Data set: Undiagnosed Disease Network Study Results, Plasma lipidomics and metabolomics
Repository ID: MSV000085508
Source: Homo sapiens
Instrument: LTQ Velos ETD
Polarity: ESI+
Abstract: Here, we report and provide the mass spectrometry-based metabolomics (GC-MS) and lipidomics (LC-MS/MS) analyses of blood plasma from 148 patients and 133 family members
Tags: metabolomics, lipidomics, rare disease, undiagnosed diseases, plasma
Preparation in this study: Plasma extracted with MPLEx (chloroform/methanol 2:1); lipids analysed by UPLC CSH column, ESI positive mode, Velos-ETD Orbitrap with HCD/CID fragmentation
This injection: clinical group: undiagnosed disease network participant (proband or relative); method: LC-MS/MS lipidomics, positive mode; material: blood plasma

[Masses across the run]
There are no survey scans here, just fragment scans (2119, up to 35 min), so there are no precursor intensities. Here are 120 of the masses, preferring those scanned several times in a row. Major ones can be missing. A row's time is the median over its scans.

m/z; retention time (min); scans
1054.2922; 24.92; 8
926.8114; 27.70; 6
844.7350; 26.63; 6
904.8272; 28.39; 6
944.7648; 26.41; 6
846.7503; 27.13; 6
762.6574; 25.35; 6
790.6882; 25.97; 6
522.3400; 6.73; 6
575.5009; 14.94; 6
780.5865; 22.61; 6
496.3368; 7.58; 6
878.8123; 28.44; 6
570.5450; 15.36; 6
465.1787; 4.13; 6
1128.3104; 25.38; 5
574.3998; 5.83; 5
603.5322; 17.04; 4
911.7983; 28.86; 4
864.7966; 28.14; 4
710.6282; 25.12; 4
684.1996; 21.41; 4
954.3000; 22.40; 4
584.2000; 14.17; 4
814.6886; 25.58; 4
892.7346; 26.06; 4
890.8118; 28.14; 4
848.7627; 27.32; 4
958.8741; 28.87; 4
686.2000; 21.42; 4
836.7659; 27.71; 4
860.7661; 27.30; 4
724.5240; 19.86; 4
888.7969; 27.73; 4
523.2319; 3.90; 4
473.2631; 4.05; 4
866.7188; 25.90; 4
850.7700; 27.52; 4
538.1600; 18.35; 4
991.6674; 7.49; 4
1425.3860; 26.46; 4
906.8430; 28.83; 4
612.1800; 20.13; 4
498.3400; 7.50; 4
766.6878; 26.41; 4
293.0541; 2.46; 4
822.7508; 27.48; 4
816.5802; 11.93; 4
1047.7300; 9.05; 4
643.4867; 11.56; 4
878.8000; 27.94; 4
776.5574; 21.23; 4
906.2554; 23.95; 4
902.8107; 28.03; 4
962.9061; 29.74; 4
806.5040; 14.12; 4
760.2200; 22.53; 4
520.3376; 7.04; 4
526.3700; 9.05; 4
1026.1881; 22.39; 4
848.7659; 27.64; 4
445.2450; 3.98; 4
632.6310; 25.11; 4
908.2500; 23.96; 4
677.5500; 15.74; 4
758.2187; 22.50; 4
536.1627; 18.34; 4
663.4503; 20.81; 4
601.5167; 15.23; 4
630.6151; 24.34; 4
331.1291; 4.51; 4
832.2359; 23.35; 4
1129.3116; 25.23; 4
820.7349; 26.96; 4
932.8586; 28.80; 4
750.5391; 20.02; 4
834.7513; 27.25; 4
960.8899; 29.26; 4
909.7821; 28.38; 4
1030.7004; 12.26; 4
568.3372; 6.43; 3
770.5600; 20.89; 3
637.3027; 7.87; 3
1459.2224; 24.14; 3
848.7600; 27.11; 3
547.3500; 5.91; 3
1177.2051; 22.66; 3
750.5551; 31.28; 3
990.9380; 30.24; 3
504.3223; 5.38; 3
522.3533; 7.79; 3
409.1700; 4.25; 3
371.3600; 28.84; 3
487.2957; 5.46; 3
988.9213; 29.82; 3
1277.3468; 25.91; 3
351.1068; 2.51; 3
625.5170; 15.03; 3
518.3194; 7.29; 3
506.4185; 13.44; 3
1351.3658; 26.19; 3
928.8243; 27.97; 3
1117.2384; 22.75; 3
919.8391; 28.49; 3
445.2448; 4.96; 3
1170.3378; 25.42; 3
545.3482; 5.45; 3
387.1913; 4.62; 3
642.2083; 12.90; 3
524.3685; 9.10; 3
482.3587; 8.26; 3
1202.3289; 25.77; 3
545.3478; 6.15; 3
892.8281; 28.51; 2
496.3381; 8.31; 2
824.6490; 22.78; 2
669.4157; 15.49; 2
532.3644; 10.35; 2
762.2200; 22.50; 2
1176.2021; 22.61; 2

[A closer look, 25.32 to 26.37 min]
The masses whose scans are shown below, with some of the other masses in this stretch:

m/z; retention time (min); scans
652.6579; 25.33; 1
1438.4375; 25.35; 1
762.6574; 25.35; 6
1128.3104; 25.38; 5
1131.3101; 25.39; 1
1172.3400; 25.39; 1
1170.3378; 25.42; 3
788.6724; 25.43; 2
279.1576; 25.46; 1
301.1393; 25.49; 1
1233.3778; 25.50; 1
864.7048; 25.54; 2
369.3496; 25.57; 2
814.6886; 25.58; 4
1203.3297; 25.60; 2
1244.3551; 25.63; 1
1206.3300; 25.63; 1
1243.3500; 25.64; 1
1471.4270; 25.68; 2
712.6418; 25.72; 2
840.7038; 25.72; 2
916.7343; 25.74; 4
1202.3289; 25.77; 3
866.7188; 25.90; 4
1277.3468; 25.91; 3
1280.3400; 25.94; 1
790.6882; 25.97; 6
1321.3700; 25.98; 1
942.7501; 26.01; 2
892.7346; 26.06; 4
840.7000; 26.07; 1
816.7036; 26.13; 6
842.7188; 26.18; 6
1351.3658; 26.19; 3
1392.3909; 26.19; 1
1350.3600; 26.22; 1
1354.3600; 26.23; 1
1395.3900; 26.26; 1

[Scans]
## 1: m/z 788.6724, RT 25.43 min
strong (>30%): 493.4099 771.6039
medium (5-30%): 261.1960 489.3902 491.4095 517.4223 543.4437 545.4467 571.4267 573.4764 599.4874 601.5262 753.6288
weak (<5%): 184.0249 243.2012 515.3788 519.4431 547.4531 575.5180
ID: The ion is C49H90NO6+.
Peak assignments: 599.4874 = C38H65NO4+•; 517.4223 = C33H57O4+; 493.4099 = C30H55NO4+•; 491.4095 = C31H55O4+; 489.3902 = C31H53O4+

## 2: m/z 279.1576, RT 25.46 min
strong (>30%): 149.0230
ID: Likely formula C16H22O4 ([M+H]+, ion C16H23O4+).
Peak assignments: 149.0230 = C8H5O3+ (C8H18O lost)
Structure candidates for C16H22O4 [M+H]+, most likely first: Dibutyl phthalate, CCCCOC(=O)c1ccccc1C(=O)OCCCC (27%); Diisobutyl phthalate, CC(C)COC(=O)c1ccccc1C(=O)OCC(C)C (6%); Octyl hydrogen phthalate, CCCCCCCCOC(=O)c1ccccc1C(=O)O (5%); something else (62%)

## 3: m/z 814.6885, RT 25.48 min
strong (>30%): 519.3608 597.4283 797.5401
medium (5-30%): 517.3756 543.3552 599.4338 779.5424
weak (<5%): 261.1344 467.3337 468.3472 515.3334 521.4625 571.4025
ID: Ion formula probably C51H92NO6+. Much of the strong signal is not assigned to this ion.

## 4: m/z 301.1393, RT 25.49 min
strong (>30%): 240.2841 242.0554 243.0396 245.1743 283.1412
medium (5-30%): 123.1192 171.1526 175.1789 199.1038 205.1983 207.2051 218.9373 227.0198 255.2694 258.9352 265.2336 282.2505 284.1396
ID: Ion formula probably C16H22NaO4+. This scan alone may not settle the call.

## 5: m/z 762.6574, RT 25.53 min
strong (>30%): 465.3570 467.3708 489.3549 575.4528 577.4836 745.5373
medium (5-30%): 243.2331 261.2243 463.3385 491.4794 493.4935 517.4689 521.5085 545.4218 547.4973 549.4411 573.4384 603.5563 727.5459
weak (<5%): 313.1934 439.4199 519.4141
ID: Ion formula probably C47H88NO6+.
Peak assignments: 603.5563 = C36H75O6+ (C11H13N lost); 577.4836 = C36H65O5+ (C11H23NO lost); 575.4528 = C35H61NO5+•; 491.4794 = C33H63O2+; 467.3708 = C28H51O5+; 465.3570 = C28H49O5+; 463.3385 = C28H47O5+; 313.1934 = C24H25+

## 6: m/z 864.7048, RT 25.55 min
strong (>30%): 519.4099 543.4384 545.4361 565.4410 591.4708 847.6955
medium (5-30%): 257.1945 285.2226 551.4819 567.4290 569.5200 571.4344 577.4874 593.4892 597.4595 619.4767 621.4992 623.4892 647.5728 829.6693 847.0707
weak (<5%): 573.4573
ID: Ion formula probably C55H94NO6+.

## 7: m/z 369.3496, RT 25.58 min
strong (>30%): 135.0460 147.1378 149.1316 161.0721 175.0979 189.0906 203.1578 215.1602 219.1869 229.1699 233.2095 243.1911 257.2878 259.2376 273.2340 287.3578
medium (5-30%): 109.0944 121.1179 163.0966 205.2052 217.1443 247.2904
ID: The ion is C27H45+. This scan alone may not settle the call. Much of the strong signal is not assigned to this ion.

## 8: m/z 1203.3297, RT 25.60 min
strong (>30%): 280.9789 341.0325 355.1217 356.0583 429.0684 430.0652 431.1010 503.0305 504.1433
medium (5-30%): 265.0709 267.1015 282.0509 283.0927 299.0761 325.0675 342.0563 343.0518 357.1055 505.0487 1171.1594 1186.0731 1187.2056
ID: Likely siloxane background ion. This scan alone may not settle the call.

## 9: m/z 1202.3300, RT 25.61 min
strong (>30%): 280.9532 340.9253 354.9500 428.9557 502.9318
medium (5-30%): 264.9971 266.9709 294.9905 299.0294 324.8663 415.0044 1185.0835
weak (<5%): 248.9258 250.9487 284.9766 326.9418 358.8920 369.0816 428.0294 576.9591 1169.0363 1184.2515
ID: Likely siloxane background ion. This scan alone may not settle the call.

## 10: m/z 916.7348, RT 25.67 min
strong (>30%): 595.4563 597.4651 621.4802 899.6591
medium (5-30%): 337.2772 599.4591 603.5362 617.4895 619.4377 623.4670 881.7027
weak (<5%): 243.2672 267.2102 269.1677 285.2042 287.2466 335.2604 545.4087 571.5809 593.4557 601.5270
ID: The ion is C59H98NO6+.
Peak assignments: 881.7027 = C59H93O5+ (H2O + NH3 lost); 623.4670 = C40H63O5+; 617.4895 = C42H65O3+; 597.4651 = C42H61O2+; 595.4563 = C38H61NO4+•; 337.2772 = C24H35N+•

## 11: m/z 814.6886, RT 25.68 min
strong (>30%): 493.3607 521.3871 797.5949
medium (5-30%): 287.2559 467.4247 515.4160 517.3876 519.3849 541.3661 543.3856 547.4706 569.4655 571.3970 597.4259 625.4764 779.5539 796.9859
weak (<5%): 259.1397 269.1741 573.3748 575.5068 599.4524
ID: Ion formula probably C51H92NO6+. Much of the strong signal is not assigned to this ion.

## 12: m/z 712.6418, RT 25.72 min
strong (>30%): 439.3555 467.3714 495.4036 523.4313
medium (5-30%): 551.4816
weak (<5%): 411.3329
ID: The ion is C43H86NO6+. Much of the strong signal is not assigned to this ion.

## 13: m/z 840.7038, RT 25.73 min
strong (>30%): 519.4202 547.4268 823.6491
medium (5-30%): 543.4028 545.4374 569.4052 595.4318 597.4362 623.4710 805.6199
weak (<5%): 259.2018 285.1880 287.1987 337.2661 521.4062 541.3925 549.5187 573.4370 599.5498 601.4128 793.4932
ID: Ion formula probably C53H94NO6+. This scan alone may not settle the call. Much of the strong signal is not assigned to this ion.

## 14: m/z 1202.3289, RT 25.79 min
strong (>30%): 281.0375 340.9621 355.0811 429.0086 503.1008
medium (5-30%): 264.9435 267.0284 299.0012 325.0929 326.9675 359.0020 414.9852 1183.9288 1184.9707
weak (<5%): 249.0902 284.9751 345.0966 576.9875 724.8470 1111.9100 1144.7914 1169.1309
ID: Likely siloxane background ion. This scan alone may not settle the call.

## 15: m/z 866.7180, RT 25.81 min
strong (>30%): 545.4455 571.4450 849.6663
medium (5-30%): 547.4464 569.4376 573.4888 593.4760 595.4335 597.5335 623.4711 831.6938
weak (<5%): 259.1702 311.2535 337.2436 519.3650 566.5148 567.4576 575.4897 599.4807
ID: Ion formula probably C55H96NO6+. Much of the strong signal is not assigned to this ion.

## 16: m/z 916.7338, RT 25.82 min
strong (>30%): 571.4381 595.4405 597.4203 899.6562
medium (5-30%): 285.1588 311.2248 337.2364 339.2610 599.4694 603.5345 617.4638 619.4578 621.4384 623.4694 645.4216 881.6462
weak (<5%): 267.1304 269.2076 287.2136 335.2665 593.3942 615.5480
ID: Ion formula probably C59H98NO6+.

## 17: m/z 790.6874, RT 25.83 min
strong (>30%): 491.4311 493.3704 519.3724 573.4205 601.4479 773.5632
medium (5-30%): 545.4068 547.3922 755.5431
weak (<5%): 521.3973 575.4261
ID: The ion is C49H92NO6+. This scan alone may not settle the call. Much of the strong signal is not assigned to this ion.

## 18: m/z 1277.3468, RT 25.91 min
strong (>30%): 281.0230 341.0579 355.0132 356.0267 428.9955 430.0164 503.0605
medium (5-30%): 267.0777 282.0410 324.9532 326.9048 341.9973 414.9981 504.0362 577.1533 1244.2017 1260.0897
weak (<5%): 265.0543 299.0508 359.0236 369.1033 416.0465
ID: Likely siloxane background ion. This scan alone may not settle the call.

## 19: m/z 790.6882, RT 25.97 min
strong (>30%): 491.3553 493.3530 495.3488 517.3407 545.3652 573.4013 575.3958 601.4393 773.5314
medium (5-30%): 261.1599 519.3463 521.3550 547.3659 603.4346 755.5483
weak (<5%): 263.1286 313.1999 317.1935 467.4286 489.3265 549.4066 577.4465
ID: Ion formula probably C49H92NO6+. Much of the strong signal is not assigned to this ion.

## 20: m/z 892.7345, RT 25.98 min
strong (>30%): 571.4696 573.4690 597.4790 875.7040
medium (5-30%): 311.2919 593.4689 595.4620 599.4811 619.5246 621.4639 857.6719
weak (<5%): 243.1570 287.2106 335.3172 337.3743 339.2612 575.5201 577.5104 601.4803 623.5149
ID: Ion formula probably C57H98NO6+.

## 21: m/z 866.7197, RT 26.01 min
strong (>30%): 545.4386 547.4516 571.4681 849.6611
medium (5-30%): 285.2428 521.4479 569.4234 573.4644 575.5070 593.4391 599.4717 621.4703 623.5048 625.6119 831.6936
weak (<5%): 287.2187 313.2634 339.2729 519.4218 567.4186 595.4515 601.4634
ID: Ion formula probably C55H96NO6+.

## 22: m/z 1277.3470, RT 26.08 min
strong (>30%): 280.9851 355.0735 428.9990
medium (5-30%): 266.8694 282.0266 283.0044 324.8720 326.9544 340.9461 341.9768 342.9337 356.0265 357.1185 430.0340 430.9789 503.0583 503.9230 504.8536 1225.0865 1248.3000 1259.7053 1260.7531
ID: Likely siloxane background ion. This scan alone may not settle the call.

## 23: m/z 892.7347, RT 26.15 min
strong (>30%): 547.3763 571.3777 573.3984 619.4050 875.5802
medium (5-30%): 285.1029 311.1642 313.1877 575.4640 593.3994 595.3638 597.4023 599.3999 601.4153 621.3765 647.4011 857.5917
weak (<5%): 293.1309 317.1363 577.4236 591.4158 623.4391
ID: Ion formula probably C57H98NO6+. Much of the strong signal is not assigned to this ion.

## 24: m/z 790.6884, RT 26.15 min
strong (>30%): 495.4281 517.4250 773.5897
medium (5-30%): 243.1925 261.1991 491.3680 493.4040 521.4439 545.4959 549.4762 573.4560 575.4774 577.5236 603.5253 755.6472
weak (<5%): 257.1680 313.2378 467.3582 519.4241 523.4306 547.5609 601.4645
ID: Ion formula probably C49H92NO6+.
Peak assignments: 549.4762 = C34H63NO4+•; 517.4250 = C33H57O4+

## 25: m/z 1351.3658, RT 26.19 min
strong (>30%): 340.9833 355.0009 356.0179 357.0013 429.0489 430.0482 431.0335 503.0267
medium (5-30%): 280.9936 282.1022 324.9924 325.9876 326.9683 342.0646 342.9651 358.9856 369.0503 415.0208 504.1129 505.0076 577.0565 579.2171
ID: Likely siloxane background ion. This scan alone may not settle the call.

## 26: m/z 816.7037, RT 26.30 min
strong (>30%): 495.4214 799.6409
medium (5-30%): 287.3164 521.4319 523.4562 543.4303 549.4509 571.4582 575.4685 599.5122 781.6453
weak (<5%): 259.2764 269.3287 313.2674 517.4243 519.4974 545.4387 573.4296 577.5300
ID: Ion formula probably C51H94NO6+. Much of the strong signal is not assigned to this ion.

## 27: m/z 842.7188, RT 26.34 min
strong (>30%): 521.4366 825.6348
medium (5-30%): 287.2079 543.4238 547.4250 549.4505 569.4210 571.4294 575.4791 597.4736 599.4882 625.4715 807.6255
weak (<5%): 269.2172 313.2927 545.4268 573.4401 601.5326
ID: Ion formula probably C53H96NO6+. Much of the strong signal is not assigned to this ion.

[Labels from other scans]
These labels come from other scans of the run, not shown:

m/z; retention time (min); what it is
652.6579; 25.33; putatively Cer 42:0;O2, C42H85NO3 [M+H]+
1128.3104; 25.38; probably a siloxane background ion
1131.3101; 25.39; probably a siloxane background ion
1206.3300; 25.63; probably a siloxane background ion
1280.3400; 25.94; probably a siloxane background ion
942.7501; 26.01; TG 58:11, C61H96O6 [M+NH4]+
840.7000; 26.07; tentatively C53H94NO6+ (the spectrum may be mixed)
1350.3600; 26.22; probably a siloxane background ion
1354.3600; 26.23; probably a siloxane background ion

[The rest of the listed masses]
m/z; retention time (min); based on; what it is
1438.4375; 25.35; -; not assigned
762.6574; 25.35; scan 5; tentatively C47H88NO6+
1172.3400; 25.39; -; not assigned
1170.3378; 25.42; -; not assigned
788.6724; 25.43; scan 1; C49H90NO6+
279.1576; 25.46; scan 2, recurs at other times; probably C16H22O4 [M+H]+ (perhaps background, or a peak's tail)
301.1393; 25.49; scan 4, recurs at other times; tentatively C16H22NaO4+ (perhaps background, or a peak's tail)
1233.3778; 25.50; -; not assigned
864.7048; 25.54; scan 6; tentatively C55H94NO6+
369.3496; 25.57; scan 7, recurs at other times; probably C27H45+ (the spectrum may be mixed) (perhaps background, or a peak's tail)
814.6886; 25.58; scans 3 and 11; tentatively C51H92NO6+ (the spectrum may be mixed)
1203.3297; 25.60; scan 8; probably a siloxane background ion
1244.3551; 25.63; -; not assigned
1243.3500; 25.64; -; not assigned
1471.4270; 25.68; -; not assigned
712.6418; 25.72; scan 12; probably C43H86NO6+ (the spectrum may be mixed)
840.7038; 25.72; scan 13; tentatively C53H94NO6+ (the spectrum may be mixed)
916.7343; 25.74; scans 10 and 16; C59H98NO6+
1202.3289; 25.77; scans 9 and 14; probably a siloxane background ion
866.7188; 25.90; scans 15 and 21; tentatively C55H96NO6+ (the spectrum may be mixed)
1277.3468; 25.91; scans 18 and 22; probably a siloxane background ion
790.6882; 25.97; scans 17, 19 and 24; probably C49H92NO6+ (the spectrum may be mixed)
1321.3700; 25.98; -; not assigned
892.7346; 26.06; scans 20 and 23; tentatively C57H98NO6+
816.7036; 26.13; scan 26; tentatively C51H94NO6+ (the spectrum may be mixed)
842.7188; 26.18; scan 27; tentatively C53H96NO6+ (the spectrum may be mixed)
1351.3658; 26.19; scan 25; probably a siloxane background ion
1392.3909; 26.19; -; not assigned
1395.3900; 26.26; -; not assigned